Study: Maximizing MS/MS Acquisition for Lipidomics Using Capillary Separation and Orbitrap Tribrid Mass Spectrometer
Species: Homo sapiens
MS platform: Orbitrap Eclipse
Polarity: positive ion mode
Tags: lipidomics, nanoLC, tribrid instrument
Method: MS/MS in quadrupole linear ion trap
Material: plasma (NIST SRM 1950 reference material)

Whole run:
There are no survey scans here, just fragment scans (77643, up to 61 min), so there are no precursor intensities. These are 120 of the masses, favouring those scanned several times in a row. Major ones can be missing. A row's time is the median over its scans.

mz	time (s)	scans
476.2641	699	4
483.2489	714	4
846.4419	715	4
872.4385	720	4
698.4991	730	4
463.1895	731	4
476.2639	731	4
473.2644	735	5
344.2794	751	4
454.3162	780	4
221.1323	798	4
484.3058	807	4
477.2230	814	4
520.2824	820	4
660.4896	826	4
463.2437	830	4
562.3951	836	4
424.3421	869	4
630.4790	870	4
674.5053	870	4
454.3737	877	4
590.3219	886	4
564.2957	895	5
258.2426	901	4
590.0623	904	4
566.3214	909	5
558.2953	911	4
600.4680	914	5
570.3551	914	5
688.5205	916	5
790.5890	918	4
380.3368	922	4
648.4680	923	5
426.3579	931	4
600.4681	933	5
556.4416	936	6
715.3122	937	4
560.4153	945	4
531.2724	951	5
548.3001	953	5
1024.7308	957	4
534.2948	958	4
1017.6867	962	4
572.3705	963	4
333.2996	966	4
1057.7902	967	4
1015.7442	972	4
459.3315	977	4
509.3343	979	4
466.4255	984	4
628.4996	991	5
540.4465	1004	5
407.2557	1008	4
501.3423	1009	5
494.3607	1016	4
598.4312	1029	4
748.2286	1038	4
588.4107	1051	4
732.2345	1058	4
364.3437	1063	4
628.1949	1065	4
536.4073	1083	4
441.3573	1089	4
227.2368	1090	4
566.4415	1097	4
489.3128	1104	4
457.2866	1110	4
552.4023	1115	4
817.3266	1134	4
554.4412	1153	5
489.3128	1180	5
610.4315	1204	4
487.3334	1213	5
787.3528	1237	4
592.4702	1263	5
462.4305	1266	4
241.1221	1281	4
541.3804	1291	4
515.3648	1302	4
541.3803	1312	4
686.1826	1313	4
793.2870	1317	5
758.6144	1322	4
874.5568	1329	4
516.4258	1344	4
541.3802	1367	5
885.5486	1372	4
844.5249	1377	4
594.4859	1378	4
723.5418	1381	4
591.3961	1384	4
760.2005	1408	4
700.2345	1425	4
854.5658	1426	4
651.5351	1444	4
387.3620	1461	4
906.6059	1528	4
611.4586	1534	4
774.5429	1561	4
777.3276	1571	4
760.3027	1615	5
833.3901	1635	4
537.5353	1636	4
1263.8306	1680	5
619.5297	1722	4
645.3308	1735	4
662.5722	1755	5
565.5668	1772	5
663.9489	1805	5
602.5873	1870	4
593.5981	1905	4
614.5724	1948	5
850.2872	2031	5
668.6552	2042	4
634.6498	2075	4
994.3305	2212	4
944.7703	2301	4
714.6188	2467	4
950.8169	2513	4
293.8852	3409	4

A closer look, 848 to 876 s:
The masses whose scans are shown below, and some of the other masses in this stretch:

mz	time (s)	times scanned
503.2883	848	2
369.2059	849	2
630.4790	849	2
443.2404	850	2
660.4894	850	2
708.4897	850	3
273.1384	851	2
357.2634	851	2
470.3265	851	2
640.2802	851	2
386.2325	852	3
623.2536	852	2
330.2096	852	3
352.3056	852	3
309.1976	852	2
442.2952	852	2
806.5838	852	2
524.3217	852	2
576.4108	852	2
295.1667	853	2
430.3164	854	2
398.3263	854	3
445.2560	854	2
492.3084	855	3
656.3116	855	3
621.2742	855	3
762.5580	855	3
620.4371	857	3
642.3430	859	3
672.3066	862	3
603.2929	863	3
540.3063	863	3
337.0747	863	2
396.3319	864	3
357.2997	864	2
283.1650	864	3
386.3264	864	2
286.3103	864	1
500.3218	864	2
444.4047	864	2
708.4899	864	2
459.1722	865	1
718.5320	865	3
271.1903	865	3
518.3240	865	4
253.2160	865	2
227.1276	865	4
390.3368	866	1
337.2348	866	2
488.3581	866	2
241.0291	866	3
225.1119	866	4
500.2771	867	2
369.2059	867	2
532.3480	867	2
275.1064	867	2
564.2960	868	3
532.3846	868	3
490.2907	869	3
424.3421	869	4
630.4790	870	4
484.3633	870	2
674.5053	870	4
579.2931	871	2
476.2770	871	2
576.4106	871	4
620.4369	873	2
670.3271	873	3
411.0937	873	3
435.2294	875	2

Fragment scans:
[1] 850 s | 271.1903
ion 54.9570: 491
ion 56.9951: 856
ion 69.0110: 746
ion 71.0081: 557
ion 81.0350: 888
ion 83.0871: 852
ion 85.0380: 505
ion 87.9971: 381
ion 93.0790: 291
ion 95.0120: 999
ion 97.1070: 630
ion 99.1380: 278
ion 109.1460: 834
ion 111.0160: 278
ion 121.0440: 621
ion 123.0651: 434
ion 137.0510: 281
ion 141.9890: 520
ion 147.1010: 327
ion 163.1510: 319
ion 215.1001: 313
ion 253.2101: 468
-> Ion formula probably C15H27O4+. Some main peaks are unassigned, so the spectrum may be mixed.

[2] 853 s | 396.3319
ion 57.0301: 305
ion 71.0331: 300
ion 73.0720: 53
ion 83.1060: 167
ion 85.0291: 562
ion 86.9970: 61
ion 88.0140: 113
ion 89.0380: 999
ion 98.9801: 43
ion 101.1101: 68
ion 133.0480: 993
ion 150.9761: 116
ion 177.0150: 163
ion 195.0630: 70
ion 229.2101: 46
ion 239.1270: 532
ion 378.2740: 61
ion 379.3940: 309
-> Ion formula C20H46NO6+; adduct and structure open. A better scan would help confirm this.

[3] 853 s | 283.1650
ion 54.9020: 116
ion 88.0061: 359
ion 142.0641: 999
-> Ion formula probably C14H23N2O4+. A better scan would help confirm this.
Peak assignments:
- 142.0641 = C10H8N+
Chance of each structure for C7H11NO2 [2M+H]+:
- 1-morpholin-4-ylprop-2-en-1-one, C=CC(=O)N1CCOCC1 (24%)
- not listed (76%)

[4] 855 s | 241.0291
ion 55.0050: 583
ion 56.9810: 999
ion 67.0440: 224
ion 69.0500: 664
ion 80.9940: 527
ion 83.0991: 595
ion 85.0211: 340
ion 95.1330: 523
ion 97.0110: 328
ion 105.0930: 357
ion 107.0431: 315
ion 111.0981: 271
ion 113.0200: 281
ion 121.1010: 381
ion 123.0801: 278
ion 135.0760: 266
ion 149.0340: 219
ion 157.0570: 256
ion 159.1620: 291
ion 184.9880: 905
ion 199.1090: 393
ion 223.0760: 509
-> Unknown.

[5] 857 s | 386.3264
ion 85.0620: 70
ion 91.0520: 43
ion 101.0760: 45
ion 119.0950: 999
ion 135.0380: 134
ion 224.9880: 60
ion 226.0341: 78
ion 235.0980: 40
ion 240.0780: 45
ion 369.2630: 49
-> Ion formula probably C22H44NO4+.

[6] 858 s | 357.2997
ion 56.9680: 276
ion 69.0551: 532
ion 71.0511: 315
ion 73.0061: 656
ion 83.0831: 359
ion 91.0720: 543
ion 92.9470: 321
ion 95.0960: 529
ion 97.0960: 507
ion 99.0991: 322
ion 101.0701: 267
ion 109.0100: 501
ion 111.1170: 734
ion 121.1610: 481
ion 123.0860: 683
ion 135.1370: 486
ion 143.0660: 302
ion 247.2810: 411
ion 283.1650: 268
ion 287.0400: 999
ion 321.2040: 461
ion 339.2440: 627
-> Ion formula probably C21H41O4+.

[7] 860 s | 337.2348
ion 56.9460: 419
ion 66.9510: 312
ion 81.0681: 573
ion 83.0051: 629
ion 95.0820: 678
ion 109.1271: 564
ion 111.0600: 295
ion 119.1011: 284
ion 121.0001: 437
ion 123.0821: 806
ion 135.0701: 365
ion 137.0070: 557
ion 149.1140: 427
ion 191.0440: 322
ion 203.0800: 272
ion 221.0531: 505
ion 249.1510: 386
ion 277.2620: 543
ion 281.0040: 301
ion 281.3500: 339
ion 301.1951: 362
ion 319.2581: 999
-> Ion formula probably C18H34NaO4+. This spectrum alone may not be enough to confirm it.

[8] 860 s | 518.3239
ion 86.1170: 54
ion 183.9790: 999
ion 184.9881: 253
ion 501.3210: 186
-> Ion C26H49NO7P+, likely [M+H]+ of C26H48NO7P; structure open. A better scan would help confirm this.
Peak assignments:
- 501.3210 = C26H48NO6P+•

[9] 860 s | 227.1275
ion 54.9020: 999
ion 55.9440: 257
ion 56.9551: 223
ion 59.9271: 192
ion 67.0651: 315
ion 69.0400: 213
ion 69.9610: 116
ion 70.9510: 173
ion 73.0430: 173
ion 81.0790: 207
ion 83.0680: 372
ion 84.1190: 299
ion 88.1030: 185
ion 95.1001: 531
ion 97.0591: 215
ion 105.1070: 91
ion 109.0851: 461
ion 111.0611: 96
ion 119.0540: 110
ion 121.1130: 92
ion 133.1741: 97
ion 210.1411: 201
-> Ion formula C12H19O4+; adduct and structure open. A better scan would help confirm this. Some main peaks are unassigned, so the spectrum may be mixed.

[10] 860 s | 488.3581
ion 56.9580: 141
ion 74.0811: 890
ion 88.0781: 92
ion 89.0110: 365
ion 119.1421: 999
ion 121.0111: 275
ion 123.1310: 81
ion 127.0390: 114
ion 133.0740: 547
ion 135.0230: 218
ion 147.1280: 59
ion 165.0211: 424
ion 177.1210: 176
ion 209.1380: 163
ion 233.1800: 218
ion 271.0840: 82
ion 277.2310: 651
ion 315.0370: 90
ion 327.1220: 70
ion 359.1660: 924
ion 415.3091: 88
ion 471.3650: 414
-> Ion formula C26H50NO7+; adduct and structure open. A better scan would help confirm this. Some main peaks are unassigned, so the spectrum may be mixed.

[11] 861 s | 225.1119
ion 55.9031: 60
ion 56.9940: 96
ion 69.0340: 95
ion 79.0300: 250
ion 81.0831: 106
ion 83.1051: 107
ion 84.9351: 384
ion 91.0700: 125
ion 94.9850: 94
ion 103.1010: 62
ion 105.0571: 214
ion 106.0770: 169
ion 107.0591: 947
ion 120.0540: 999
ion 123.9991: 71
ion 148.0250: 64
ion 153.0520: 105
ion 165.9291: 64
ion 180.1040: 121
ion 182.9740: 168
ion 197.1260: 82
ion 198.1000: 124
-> Ion formula C12H17O4+; adduct and structure open. A better scan would help confirm this. Some main peaks are unassigned, so the spectrum may be mixed.

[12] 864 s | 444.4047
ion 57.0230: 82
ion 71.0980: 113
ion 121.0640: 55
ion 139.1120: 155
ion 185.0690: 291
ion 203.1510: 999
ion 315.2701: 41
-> Formula candidates: C26H54NO4+, score 0.15.

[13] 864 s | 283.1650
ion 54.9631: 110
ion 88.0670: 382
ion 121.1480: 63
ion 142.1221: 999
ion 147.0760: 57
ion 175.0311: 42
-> Ion formula probably C14H23N2O4+. A better scan would help confirm this.
Peak assignments:
- 142.1221 = C8H16NO+
- 147.0760 = C5H11N2O3+
Chance of each structure for C7H11NO2 [2M+H]+:
- 1-morpholin-4-ylprop-2-en-1-one, C=CC(=O)N1CCOCC1 (24%)
- not listed (76%)

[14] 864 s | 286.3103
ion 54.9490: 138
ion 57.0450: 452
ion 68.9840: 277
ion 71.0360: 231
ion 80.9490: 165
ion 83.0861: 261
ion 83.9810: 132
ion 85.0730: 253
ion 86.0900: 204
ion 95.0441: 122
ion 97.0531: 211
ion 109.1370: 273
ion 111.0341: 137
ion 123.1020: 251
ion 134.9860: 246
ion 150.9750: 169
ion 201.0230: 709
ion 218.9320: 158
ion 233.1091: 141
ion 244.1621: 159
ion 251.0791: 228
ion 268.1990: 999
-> Ion formula probably C18H40NO+. Some main peaks are unassigned, so the spectrum may be mixed.

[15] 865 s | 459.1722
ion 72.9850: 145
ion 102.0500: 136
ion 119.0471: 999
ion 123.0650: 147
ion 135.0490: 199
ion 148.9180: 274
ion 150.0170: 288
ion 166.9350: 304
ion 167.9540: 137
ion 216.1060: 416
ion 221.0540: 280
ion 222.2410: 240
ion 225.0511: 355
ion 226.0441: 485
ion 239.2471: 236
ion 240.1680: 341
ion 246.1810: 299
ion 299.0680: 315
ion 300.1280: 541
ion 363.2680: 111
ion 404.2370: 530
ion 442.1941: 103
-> Unknown.

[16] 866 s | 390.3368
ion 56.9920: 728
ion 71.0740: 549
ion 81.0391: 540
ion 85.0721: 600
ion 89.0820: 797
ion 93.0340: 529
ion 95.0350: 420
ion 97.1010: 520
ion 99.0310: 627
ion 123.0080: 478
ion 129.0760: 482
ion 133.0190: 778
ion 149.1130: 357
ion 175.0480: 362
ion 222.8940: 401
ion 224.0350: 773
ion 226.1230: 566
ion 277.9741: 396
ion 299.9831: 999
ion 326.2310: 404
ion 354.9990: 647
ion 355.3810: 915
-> Unknown.

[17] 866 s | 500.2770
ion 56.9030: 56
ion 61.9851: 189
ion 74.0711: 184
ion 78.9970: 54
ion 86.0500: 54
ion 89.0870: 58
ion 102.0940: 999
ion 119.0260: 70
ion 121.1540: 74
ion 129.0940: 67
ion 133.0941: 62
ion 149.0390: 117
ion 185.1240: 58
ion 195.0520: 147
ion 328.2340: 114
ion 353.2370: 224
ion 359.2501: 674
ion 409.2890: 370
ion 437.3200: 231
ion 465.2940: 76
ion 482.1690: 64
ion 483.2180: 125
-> Ion formula probably C25H43NO7P+.

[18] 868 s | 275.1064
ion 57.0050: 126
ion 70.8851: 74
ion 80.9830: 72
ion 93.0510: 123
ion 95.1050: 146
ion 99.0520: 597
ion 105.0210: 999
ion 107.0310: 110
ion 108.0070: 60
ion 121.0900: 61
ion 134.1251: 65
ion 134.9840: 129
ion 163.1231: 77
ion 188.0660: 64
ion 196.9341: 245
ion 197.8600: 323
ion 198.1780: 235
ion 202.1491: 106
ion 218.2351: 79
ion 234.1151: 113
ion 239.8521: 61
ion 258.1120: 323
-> Ion formula C19H15O2+; adduct and structure open. A better scan would help confirm this. Some main peaks are unassigned, so the spectrum may be mixed.

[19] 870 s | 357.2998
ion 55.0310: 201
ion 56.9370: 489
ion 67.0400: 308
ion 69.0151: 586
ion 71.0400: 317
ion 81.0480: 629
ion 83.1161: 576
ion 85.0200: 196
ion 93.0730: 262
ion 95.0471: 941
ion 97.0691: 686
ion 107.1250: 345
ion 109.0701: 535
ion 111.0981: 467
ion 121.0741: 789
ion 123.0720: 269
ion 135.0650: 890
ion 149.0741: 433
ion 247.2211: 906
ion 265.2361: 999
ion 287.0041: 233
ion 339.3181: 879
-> Ion formula probably C21H41O4+. A better scan would help confirm this. Some main peaks are unassigned, so the spectrum may be mixed.

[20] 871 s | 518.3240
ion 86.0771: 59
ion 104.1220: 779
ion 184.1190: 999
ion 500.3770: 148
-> Ion formula C26H49NO7P+; adduct and structure open. A better scan would help confirm this. Some main peaks are unassigned, so the spectrum may be mixed.

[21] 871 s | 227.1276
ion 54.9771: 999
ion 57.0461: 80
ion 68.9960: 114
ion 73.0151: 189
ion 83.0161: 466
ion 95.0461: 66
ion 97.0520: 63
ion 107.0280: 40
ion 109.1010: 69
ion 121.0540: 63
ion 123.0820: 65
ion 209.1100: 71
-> Ion formula C12H19O4+; adduct and structure open. A better scan would help confirm this. Some main peaks are unassigned, so the spectrum may be mixed.

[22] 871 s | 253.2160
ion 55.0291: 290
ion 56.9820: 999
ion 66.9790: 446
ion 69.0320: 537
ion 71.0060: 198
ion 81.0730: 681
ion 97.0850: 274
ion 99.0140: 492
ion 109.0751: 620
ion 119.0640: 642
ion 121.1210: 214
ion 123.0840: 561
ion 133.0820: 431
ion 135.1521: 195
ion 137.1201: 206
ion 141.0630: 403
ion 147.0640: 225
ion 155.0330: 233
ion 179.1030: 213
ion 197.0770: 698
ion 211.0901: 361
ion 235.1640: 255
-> Ion formula probably C16H29O2+. Some main peaks are unassigned, so the spectrum may be mixed.

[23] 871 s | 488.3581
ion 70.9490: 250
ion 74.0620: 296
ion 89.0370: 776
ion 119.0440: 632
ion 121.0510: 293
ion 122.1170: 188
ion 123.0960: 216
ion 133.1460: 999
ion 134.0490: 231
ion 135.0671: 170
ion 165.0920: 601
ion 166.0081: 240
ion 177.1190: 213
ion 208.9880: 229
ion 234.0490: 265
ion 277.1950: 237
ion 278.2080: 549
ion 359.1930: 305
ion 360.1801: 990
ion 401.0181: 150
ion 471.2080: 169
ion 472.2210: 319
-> Ion formula C26H50NO7+; adduct and structure open. A better scan would help confirm this. Some main peaks are unassigned, so the spectrum may be mixed.

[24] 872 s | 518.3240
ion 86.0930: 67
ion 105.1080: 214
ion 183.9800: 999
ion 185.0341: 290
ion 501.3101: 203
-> Ion formula C26H49NO7P+; adduct and structure open. A better scan would help confirm this.

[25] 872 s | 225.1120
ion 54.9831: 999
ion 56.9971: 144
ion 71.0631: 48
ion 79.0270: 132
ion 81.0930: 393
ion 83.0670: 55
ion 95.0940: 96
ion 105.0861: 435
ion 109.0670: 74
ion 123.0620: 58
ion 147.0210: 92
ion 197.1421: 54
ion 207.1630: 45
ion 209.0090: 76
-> Ion formula C12H17O4+; adduct and structure open. A better scan would help confirm this.

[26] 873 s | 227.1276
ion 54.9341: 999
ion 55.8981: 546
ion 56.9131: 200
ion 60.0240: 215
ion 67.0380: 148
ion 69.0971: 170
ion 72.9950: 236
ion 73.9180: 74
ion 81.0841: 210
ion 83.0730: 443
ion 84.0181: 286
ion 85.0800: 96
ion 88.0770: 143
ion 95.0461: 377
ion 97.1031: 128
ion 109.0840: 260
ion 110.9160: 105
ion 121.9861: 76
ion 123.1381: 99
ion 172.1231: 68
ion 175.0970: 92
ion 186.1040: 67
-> Ion formula C12H19O4+; adduct and structure open. A better scan would help confirm this. Some main peaks are unassigned, so the spectrum may be mixed.

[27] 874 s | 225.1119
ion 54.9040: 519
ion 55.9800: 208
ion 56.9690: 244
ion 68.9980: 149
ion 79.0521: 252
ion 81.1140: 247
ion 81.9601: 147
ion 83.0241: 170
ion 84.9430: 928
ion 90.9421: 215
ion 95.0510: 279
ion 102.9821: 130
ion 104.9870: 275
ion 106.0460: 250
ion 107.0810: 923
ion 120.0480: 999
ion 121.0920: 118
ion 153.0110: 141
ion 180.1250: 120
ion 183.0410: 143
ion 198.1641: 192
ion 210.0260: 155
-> Ion formula C12H17O4+; adduct and structure open. A better scan would help confirm this. Some main peaks are unassigned, so the spectrum may be mixed.

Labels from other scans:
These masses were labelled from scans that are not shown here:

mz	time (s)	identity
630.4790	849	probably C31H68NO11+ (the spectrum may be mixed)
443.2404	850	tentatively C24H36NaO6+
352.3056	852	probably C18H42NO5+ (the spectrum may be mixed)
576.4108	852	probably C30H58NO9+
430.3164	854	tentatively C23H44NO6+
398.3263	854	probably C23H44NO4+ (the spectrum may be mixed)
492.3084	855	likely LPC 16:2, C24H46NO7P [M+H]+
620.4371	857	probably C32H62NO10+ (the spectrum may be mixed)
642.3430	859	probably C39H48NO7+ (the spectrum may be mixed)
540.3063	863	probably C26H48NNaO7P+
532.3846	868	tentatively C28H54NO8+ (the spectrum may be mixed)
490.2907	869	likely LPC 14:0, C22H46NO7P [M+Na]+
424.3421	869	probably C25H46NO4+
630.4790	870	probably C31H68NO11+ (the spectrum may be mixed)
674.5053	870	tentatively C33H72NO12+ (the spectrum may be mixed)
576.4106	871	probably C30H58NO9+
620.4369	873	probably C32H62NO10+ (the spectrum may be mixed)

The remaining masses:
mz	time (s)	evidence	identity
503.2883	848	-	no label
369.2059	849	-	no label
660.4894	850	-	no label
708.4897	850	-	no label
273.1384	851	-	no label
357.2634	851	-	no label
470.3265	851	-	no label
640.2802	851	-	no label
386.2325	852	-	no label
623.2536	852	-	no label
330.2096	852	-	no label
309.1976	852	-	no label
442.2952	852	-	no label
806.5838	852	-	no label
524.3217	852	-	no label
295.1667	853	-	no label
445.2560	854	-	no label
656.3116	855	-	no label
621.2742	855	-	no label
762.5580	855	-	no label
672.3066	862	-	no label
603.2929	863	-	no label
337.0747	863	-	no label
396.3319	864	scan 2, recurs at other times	probably C20H46NO6+ (perhaps background, or a peak's tail)
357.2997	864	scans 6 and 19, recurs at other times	tentatively C21H41O4+ (perhaps background, or a peak's tail)
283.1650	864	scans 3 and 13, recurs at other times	tentatively C14H23N2O4+ (perhaps background, or a peak's tail)
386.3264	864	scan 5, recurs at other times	tentatively C22H44NO4+ (perhaps background, or a peak's tail)
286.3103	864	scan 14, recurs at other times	tentatively C18H40NO+ (the spectrum may be mixed) (perhaps background, or a peak's tail)
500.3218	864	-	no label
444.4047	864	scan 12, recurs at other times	no label (perhaps background, or a peak's tail)
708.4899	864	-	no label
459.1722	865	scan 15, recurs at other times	no label (perhaps background, or a peak's tail)
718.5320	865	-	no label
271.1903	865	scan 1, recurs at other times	tentatively C15H27O4+ (the spectrum may be mixed) (perhaps background, or a peak's tail)
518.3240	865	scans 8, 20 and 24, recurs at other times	probably C26H48NO7P [M+H]+ (perhaps background, or a peak's tail)
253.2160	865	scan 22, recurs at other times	tentatively C16H29O2+ (the spectrum may be mixed) (perhaps background, or a peak's tail)
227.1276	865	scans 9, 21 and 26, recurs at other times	probably C12H19O4+ (the spectrum may be mixed) (perhaps background, or a peak's tail)
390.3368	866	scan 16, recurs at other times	no label (perhaps background, or a peak's tail)
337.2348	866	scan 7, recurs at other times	tentatively C18H34NaO4+ (perhaps background, or a peak's tail)
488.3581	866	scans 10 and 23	probably C26H50NO7+ (the spectrum may be mixed)
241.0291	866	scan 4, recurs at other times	no label (perhaps background, or a peak's tail)
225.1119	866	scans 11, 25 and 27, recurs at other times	probably C12H17O4+ (the spectrum may be mixed) (perhaps background, or a peak's tail)
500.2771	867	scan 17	tentatively C25H43NO7P+
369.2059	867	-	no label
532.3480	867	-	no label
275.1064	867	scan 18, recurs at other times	probably C19H15O2+ (the spectrum may be mixed) (perhaps background, or a peak's tail)
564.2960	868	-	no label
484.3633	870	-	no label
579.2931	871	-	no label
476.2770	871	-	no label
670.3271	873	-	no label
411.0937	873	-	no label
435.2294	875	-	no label